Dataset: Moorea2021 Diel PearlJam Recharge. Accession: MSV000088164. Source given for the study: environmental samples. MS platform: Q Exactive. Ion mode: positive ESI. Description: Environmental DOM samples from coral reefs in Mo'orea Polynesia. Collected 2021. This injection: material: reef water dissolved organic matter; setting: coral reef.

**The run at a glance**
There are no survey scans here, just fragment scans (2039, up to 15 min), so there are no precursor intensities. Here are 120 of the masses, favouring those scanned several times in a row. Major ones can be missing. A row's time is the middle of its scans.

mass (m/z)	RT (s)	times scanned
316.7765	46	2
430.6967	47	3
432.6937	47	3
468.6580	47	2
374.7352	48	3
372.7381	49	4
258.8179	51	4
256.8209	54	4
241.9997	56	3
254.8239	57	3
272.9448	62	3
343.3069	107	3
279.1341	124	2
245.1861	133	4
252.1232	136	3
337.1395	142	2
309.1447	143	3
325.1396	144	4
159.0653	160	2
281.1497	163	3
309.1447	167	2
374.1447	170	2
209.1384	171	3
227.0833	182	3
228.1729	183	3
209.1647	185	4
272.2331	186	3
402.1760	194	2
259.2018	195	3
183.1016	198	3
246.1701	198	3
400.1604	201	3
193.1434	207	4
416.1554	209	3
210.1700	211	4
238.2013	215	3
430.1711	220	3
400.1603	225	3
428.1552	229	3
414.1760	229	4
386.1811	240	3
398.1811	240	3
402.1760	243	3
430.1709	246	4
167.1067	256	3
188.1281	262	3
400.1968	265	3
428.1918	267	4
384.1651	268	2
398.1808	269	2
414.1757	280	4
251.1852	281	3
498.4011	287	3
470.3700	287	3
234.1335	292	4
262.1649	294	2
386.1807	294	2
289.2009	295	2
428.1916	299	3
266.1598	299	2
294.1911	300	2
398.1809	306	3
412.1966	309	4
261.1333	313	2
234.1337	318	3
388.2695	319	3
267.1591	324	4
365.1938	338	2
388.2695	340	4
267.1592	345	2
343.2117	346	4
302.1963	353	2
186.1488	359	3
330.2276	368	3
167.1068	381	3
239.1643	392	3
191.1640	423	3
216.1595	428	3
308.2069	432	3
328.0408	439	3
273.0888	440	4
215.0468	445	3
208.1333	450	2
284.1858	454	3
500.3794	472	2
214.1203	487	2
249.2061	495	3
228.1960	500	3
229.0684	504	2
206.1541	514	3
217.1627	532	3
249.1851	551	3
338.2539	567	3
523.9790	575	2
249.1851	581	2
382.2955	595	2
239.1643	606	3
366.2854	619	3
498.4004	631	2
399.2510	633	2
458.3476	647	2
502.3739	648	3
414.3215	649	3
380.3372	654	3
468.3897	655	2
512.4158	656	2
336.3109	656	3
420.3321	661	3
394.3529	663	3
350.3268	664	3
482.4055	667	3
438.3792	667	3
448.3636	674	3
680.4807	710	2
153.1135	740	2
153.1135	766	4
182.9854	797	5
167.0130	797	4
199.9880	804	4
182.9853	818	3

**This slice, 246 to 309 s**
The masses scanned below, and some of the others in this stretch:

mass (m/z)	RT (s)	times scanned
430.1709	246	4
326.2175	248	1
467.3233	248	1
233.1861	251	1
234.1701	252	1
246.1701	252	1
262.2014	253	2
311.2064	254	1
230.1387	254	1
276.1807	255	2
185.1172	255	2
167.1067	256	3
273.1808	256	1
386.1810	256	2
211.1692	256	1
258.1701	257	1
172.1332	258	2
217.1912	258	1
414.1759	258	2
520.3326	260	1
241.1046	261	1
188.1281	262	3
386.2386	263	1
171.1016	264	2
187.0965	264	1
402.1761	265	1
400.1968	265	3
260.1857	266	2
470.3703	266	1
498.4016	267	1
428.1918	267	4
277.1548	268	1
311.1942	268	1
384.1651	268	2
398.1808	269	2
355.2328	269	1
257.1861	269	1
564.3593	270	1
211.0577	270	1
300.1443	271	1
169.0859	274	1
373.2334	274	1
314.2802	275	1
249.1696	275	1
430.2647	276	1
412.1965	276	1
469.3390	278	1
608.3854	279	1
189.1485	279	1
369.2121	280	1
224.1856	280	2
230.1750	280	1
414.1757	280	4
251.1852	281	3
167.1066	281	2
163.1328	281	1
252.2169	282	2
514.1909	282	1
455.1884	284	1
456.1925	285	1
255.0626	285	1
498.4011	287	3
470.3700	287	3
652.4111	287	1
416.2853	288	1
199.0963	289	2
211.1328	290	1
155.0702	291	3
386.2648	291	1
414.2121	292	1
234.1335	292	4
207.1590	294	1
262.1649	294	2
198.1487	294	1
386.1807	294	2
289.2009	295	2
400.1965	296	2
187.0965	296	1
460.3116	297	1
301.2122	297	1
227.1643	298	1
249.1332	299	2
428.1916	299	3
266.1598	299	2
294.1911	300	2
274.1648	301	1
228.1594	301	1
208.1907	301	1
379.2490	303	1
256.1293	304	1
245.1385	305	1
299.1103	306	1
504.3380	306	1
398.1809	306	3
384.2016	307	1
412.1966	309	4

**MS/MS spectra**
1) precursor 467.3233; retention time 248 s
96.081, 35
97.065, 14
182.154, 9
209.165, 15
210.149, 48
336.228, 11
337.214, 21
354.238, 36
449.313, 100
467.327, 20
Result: Neutral losses: H2O to 449.313. Fragments: 449.313 C24H41N4O4+, 354.238 C18H32N3O4+, 210.149 C12H20NO2+. Likely formula C24H42N4O5 ([M+H]+, ion C24H43N4O5+). Class: Lactams.

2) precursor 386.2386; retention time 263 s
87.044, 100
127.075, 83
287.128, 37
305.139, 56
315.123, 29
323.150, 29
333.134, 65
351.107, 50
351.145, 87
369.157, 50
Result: Fragments: 127.075 C7H11O2+, 87.044 C4H7O2+. Likely formula C16H32O9 ([M+NH4]+, ion C16H36NO9+). Some main peaks are unassigned, so the spectrum may be mixed.

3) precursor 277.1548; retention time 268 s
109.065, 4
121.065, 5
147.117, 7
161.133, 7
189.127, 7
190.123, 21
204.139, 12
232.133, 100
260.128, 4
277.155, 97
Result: Assigned product ions: 232.133 C14H18NO2+, 190.123 C12H16NO+. Likely formula C15H20N2O3 ([M+H]+, ion C15H21N2O3+).

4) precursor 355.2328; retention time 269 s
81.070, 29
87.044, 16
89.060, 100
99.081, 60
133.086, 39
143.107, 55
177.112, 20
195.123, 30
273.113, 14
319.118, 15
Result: Peaks explained: 99.081 C6H11O+, 89.060 C4H9O2+. Likely formula C16H34O8 ([M+H]+, ion C16H35O8+).

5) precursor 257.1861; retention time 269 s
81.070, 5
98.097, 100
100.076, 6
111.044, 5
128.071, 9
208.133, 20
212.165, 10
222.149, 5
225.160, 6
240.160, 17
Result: Fragments: 208.133 C12H18NO2+, 98.097 C6H12N+. Likely formula C13H24N2O3 ([M+H]+, ion C13H25N2O3+).

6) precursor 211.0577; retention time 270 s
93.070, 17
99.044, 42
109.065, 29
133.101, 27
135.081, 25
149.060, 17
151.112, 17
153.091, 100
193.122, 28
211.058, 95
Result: Fragments with one fitting formula: 109.065 C7H9O+, 99.044 C5H7O2+.

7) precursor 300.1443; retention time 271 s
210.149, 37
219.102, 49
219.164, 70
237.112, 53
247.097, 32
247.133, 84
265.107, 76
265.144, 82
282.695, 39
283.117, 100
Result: Fragments: 283.117 C14H19O6+, 265.107 C14H17O5+, 247.097 C14H15O4+, 237.112 C13H17O4+, 219.102 C13H15O3+, 210.149 C12H20NO2+. The ion is C14H22NO6+.

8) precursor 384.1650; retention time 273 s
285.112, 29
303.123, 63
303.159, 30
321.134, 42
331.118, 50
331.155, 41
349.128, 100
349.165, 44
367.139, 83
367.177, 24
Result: Fragments: 367.139 C18H23O8+, 349.128 C18H21O7+, 331.118 C18H19O6+, 321.134 C17H21O6+, 303.123 C17H19O5+, 285.112 C17H17O4+. Likely formula C18H22O8 ([M+NH4]+, ion C18H26NO8+).

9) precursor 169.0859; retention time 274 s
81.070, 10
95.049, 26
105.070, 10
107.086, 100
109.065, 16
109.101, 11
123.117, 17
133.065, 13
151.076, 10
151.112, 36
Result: Neutral losses: H2O to 151.076, 2 H2O to 133.065, C2H4O2 to 109.065, CH2O2 + H2O to 105.070. Assigned product ions: 107.086 C8H11+, 95.049 C6H7O+. Likely formula C9H12O3 ([M+H]+, ion C9H13O3+).

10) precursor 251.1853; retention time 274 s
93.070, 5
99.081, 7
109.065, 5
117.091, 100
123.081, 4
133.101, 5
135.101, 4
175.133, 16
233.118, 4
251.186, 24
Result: Assigned product ions: 175.133 C9H19O3+, 117.091 C6H13O2+, 99.081 C6H11O+, 93.070 C7H9+. Likely formula C12H26O5 ([M+H]+, ion C12H27O5+). Class: Organooxygen compounds.

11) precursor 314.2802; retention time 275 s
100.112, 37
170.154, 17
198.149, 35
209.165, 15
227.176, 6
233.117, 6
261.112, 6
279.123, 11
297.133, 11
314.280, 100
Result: Fragment formulas: 198.149 C11H20NO2+, 100.112 C6H14N+. Likely formula C17H35N3O2 ([M+H]+, ion C17H36N3O2+).
Ranked candidates for C17H35N3O2 [M+H]+: CCCCCNC(=O)CCCCC(=O)NCCCCCCN (in silico), p=0.16 | other, p=0.84

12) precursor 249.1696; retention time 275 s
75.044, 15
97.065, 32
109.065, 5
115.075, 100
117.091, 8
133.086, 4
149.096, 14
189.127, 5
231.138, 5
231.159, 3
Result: Peaks explained: 149.096 C10H13O+, 117.091 C6H13O2+, 115.075 C6H11O2+, 109.065 C7H9O+, 97.065 C6H9O+, 75.044 C3H7O2+. Likely formula C12H24O5 ([M+H]+, ion C12H25O5+).

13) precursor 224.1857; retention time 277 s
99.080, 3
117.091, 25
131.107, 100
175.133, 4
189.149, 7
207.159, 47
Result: Likely formula C10H22O4 ([M+NH4]+, ion C10H26NO4+).
Ranked candidates for C10H22O4 [M+NH4]+: COCC(C)OCC(C)OCC(C)O, p=0.08 | 3-[3-(3-methoxypropoxy)propoxy]propan-1-ol, COCCCOCCCOCCCO, p=0.07 | 1-[1-(2-methoxypropoxy)propan-2-yloxy]propan-2-ol, COC(C)COCC(C)OCC(C)O, p=0.07 | 1-[2-(2-methoxypropoxy)propoxy]propan-2-ol, COC(C)COC(C)COCC(C)O, p=0.03 | other, p=0.75

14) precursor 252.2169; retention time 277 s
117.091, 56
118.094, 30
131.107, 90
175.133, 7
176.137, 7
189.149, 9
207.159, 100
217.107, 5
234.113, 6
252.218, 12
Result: Fragment formulas: 207.159 C10H23O4+, 189.149 C10H21O3+, 175.133 C9H19O3+, 131.107 C7H15O2+, 117.091 C6H13O2+. Likely formula C12H26O4 ([M+NH4]+, ion C12H30NO4+).

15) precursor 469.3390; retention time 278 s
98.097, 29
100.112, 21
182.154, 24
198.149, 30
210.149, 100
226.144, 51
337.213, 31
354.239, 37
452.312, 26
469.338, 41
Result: Fragments: 354.239 C18H32N3O4+, 226.144 C12H20NO3+, 210.149 C12H20NO2+. Likely formula C24H44N4O5 ([M+H]+, ion C24H45N4O5+).

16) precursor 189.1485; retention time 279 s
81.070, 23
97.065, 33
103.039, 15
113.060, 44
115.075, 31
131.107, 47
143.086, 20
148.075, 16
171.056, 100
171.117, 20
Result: Fragments with one fitting formula: 131.107 C7H15O2+, 115.075 C6H11O2+, 103.039 C4H7O3+.

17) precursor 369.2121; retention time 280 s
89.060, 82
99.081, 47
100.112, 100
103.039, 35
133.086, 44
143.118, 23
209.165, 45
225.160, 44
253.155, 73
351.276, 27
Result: Peaks explained: 133.086 C6H13O3+, 99.081 C6H11O+, 89.060 C4H9O2+. Ion formula probably C16H33O9+.

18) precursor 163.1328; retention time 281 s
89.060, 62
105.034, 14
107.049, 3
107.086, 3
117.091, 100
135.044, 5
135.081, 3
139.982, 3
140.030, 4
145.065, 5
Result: Fragments: 117.091 C6H13O2+, 89.060 C4H9O2+. Likely formula C8H18O3 ([M+H]+, ion C8H19O3+).
Ranked candidates for C8H18O3 [M+H]+: Diethylene glycol diethyl ether, CCOCCOCCOCC, p=0.31 | 2,2-diethoxy-1-methoxypropane, CCOC(C)(COC)OCC, p=0.12 | 1,1,2-triethoxyethane, CCOCC(OCC)OCC, p=0.05 | 1,1-diethoxy-3-methoxypropane, CCOC(CCOC)OCC, p=0.03 | 1,1-diethoxy-2-methoxypropane, CCOC(OCC)C(C)OC, p=0.03 | other, p=0.46

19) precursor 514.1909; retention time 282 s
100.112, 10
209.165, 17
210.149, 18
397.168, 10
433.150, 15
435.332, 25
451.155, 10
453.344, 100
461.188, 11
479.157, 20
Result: Fragments with one fitting formula: 100.112 C6H14N+.

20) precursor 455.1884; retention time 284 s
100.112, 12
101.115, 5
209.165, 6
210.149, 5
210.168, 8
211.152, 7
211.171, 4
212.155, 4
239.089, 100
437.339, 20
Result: [2M+Na]+ of C10H16O5; best candidate, uncertain: Lactone G (AA-DEG), O=C1CCCCC(=O)OCCOCCO1. Another ion of the same compound would help confirm this.

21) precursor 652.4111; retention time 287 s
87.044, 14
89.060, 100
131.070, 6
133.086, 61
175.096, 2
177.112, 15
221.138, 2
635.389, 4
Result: Assigned product ions: 177.112 C8H17O4+, 133.086 C6H13O3+, 89.060 C4H9O2+. C28H58O15, [M+NH4]+: HO-PEG14-OH or an isomer (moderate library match). OCCOCCOCCOCCOCCOCCOCCOCCOCCOCCOCCOCCOCCOCCO

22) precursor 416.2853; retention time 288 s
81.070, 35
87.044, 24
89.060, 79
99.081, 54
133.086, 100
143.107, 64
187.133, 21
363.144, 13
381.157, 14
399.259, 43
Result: Fragment formulas: 143.107 C8H15O2+, 133.086 C6H13O3+, 99.081 C6H11O+, 89.060 C4H9O2+. Likely formula C18H38O9 ([M+NH4]+, ion C18H42NO9+).

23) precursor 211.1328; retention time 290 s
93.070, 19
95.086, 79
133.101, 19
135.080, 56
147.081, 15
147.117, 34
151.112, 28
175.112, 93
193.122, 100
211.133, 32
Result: Fragment formulas: 193.122 C12H17O2+, 175.112 C12H15O+, 95.086 C7H11+. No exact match. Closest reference: Methyl jasmonate, CCC=CCC1C(=O)CCC1CC(=O)OC ([M+H]+ 225.1485), shifted by -14.0157 (-CH2). Formula C12H18O3, [M+H]+. Treat the relationship as a lead only.

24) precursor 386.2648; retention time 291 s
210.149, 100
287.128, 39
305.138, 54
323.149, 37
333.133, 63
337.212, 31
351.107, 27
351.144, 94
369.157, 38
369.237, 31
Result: Neutral losses: NH3 to 369.237. The ion is C19H36N3O5+. A better scan would help confirm this. Some main peaks are unassigned, so the spectrum may be mixed.

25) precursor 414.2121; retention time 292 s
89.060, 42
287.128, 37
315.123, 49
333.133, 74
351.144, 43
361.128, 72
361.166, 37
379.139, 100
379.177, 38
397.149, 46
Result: Fragments: 333.133 C18H21O6+, 315.123 C18H19O5+. The ion is C20H32NO8+.

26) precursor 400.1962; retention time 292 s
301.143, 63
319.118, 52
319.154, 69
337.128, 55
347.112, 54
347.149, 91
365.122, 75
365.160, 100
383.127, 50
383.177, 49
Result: Assigned ions: 365.160 C19H25O7+, 347.149 C19H23O6+, 319.154 C18H23O5+, 301.143 C18H21O4+. Likely formula C19H26O8 ([M+NH4]+, ion C19H30NO8+).

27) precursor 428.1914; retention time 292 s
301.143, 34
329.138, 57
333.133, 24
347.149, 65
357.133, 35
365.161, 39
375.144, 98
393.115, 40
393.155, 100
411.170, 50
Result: Assigned ions: 393.155 C20H25O8+, 375.144 C20H23O7+, 347.149 C19H23O6+, 329.138 C19H21O5+. Likely formula C20H26O9 ([M+NH4]+, ion C20H30NO9+).

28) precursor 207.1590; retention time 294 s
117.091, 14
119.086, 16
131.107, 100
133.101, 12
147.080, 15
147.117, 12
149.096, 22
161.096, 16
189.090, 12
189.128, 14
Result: Assigned ions: 131.107 C7H15O2+, 119.086 C9H11+, 117.091 C6H13O2+. Likely formula C10H22O4 ([M+H]+, ion C10H23O4+).

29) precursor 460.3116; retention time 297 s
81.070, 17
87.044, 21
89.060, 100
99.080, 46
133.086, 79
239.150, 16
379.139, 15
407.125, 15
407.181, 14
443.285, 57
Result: Assigned product ions: 133.086 C6H13O3+, 89.060 C4H9O2+. Likely formula C20H42O10 ([M+NH4]+, ion C20H46NO10+).

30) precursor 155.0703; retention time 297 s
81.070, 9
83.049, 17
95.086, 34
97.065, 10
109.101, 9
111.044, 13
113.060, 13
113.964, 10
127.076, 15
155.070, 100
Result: Fragment formulas: 127.076 C7H11O2+, 113.060 C6H9O2+, 111.044 C6H7O2+, 83.049 C5H7O+. The ion is C8H11O3+.

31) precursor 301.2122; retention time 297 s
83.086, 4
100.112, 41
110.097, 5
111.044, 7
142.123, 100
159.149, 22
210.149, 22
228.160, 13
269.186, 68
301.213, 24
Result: Peaks explained: 269.186 C14H25N2O3+, 228.160 C12H22NO3+, 210.149 C12H20NO2+, 159.149 C8H19N2O+, 142.123 C8H16NO+, 100.112 C6H14N+. Likely formula C15H28N2O4 ([M+H]+, ion C15H29N2O4+). Class: Fatty Acyls.
Ranked candidates for C15H28N2O4 [M+H]+: CC(=O)NCCCCCCNC(=O)CCCCCC(=O)O (in silico), p=0.06 | COC(=O)CCCCC(=O)NCCCCCCNC(C)=O (in silico), p=0.06 | other, p=0.88

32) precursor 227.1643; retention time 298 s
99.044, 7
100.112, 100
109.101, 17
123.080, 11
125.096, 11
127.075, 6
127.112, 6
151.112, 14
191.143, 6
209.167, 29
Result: Fragment formulas: 151.112 C10H15O+, 125.096 C8H13O+, 123.080 C8H11O+, 109.101 C8H13+. Likely formula C13H22O3 ([M+H]+, ion C13H23O3+). Some main peaks are unassigned, so the spectrum may be mixed.

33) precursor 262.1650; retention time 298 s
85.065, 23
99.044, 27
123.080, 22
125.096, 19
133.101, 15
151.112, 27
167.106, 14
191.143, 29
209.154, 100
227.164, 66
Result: The ion is C12H24NO5+. A better scan would help confirm this.

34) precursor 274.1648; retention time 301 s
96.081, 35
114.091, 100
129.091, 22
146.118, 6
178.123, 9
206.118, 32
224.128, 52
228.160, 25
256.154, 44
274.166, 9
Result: Neutral losses: H2O to 256.154, CH2O2 to 228.160. Fragments: 256.154 C13H22NO4+, 224.128 C12H18NO3+, 114.091 C6H12NO+. [M+H]+ of C13H23NO5; best candidate, uncertain: 6-[(6-methoxy-6-oxohexyl)amino]-6-oxohexanoic acid, COC(=O)CCCCCNC(=O)CCCCC(=O)O. Class: Fatty Acyls.
Ranked candidates for C13H23NO5 [M+H]+: 6-[(6-methoxy-6-oxohexyl)amino]-6-oxohexanoic acid, COC(=O)CCCCCNC(=O)CCCCC(=O)O, p=0.67 | other, p=0.33

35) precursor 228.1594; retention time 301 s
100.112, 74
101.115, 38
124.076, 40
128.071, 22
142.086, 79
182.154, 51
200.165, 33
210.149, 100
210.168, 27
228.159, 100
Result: Assigned ions: 210.149 C12H20NO2+, 142.086 C7H12NO2+, 100.112 C6H14N+. The ion is C12H22NO3+.

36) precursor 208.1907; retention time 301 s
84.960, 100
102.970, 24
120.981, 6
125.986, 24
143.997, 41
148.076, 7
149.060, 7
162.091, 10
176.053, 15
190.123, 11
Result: Ion formula probably C10H26NO3+. This spectrum alone may not be enough to confirm it. Some main peaks are unassigned, so the spectrum may be mixed.

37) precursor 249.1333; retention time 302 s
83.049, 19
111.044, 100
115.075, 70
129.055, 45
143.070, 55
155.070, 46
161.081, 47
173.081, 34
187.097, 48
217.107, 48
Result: Peaks explained: 217.107 C10H17O5+, 187.097 C9H15O4+, 161.081 C7H13O4+, 143.070 C7H11O3+, 115.075 C6H11O2+, 111.044 C6H7O2+. The ion is C11H21O6+.

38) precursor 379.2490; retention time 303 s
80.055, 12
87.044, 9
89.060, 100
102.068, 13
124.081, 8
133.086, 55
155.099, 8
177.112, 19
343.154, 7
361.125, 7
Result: Ion formula probably C22H35O5+.

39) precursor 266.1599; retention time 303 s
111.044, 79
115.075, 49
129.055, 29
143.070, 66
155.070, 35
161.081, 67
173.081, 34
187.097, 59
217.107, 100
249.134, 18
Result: Fragments: 217.107 C10H17O5+, 161.081 C7H13O4+, 143.070 C7H11O3+, 111.044 C6H7O2+. Likely formula C11H20O6 ([M+NH4]+, ion C11H24NO6+).
Ranked candidates for C11H20O6 [M+NH4]+: 6-O-[2-(2-hydroxyethoxy)ethyl] 1-O-methyl hexanedioate, COC(=O)CCCCC(=O)OCCOCCO (in silico), p=0.15 | O=C(O)CCCCCC(=O)OCCOCCO (in silico), p=0.03 | other, p=0.82

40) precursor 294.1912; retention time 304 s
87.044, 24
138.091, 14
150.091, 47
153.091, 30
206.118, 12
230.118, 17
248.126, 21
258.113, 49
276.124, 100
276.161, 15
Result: Ion formula probably C13H28NO6+. A better scan would help confirm this.

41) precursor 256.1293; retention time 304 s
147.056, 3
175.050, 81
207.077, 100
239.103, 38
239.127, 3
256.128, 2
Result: Fragment formulas: 207.077 C10H11N2O3+, 175.050 C9H7N2O2+. Likely formula C11H14N2O4 ([M+NH4]+, ion C11H18N3O4+). Class: Benzene and substituted derivatives.
Ranked candidates for C11H14N2O4 [M+NH4]+: Obtucarbamate A, COC(=O)Nc1ccc(C)c(NC(=O)OC)c1, p=0.21 | Obtucarbamate B, COC(=O)Nc1cccc(NC(=O)OC)c1C, p=0.04 | other, p=0.75

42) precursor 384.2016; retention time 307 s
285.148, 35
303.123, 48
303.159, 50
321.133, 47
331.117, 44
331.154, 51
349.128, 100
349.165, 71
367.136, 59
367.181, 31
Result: Neutral losses: H2O + NH3 to 349.165.

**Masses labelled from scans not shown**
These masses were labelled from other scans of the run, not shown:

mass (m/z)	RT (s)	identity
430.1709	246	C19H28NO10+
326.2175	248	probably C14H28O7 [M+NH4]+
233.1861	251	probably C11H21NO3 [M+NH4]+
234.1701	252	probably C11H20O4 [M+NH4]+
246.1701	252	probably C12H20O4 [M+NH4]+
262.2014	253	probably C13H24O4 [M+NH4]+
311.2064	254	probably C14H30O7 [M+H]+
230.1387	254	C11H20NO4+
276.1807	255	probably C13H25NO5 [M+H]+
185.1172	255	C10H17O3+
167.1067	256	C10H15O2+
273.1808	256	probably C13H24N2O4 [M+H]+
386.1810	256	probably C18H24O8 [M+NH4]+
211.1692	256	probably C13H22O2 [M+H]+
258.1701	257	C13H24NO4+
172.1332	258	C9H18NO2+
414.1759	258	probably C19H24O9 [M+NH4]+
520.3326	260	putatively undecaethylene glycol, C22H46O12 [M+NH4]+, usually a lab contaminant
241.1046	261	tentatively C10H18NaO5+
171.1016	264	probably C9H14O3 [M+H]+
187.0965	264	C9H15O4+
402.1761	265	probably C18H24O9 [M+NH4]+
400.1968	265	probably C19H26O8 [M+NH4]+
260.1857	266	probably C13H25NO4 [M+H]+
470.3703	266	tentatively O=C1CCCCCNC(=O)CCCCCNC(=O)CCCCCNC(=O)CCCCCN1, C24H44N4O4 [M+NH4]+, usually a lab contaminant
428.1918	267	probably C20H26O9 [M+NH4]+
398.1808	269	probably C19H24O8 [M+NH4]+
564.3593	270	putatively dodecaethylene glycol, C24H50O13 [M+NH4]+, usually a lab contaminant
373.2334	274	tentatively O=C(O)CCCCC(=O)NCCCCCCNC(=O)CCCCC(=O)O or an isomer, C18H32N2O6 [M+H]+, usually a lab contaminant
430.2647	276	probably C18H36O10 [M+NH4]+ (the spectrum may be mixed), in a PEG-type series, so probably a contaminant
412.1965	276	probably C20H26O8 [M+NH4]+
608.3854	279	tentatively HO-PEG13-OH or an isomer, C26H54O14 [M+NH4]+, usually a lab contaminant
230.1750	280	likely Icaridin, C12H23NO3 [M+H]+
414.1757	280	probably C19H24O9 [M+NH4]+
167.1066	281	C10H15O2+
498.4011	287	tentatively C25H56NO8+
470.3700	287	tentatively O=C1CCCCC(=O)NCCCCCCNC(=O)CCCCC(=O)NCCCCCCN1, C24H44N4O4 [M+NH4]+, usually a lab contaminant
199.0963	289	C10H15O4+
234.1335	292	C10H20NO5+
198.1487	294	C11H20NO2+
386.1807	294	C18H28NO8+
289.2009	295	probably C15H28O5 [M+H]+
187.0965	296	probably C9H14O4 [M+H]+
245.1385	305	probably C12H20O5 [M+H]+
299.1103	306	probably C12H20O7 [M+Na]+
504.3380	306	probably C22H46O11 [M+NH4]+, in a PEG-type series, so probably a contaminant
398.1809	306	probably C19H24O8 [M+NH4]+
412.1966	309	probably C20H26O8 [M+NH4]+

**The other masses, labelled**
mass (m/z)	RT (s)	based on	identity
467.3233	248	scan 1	probably C24H42N4O5 [M+H]+
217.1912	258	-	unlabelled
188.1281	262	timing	probably [M+NH4]+ of the molecule that gives 171.1016 (C9H14O3)
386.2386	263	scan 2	probably C16H32O9 [M+NH4]+ (the spectrum may be mixed), in a PEG-type series, so probably a contaminant
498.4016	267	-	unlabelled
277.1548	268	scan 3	probably C15H20N2O3 [M+H]+
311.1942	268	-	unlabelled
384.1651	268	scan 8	probably C18H22O8 [M+NH4]+
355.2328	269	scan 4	probably C16H34O8 [M+H]+
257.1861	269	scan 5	probably C13H24N2O3 [M+H]+
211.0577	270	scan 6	unlabelled
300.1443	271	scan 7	C14H22NO6+
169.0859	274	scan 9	probably C9H12O3 [M+H]+
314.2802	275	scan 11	probably C17H35N3O2 [M+H]+
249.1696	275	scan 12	probably C12H24O5 [M+H]+
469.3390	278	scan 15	probably C24H44N4O5 [M+H]+
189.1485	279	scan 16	unlabelled
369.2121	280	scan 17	tentatively C16H33O9+
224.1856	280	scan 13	probably C10H22O4 [M+NH4]+
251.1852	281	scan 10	probably C12H26O5 [M+H]+
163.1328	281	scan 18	probably C8H18O3 [M+H]+
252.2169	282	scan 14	probably C12H26O4 [M+NH4]+
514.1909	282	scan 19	unlabelled
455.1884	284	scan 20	tentatively Lactone G (AA-DEG), C10H16O5 [2M+Na]+, usually a lab contaminant
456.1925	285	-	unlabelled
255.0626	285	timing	probably [M+K]+ of the molecule that gives 455.1884 (tentatively Lactone G (AA-DEG)), usually a lab contaminant
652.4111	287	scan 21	tentatively HO-PEG14-OH or an isomer, C28H58O15 [M+NH4]+, usually a lab contaminant
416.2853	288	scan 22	probably C18H38O9 [M+NH4]+, in a PEG-type series, so probably a contaminant
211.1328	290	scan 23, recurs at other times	probably C12H18O3 [M+H]+ (perhaps background, or a peak's tail)
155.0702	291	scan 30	C8H11O3+
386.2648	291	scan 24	probably C19H36N3O5+ (the spectrum may be mixed)
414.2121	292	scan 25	C20H32NO8+
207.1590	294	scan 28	probably C10H22O4 [M+H]+
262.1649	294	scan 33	probably C12H24NO5+
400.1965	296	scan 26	probably C19H26O8 [M+NH4]+
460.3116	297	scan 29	probably C20H42O10 [M+NH4]+, in a PEG-type series, so probably a contaminant
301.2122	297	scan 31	probably C15H28N2O4 [M+H]+
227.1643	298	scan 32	probably C13H22O3 [M+H]+ (the spectrum may be mixed)
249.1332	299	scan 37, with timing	probably [M+H]+ of the molecule that gives 266.1598 (C11H20O6)
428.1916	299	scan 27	probably C20H26O9 [M+NH4]+
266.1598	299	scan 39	probably C11H20O6 [M+NH4]+
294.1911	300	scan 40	tentatively C13H28NO6+
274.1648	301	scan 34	tentatively 6-[(6-methoxy-6-oxohexyl)amino]-6-oxohexanoic acid, C13H23NO5 [M+H]+, usually a lab contaminant
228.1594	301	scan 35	C12H22NO3+
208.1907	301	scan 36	tentatively C10H26NO3+ (the spectrum may be mixed)
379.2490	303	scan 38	tentatively C22H35O5+
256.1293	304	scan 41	probably C11H14N2O4 [M+NH4]+
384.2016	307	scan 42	unlabelled

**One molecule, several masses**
- At 264 s, 2 masses probably come from one molecule, C9H14O3: 171.1016 [M+H]+ and 188.1281 [M+NH4]+.
- At 284 s, 2 masses probably come from one molecule, tentatively Lactone G (AA-DEG) (C10H16O5), usually a lab contaminant: 455.1884 [2M+Na]+ and 255.0626 [M+K]+.
- At 299 s, 2 masses probably come from one molecule, C11H20O6: 266.1598 [M+NH4]+ and 249.1332 [M+H]+.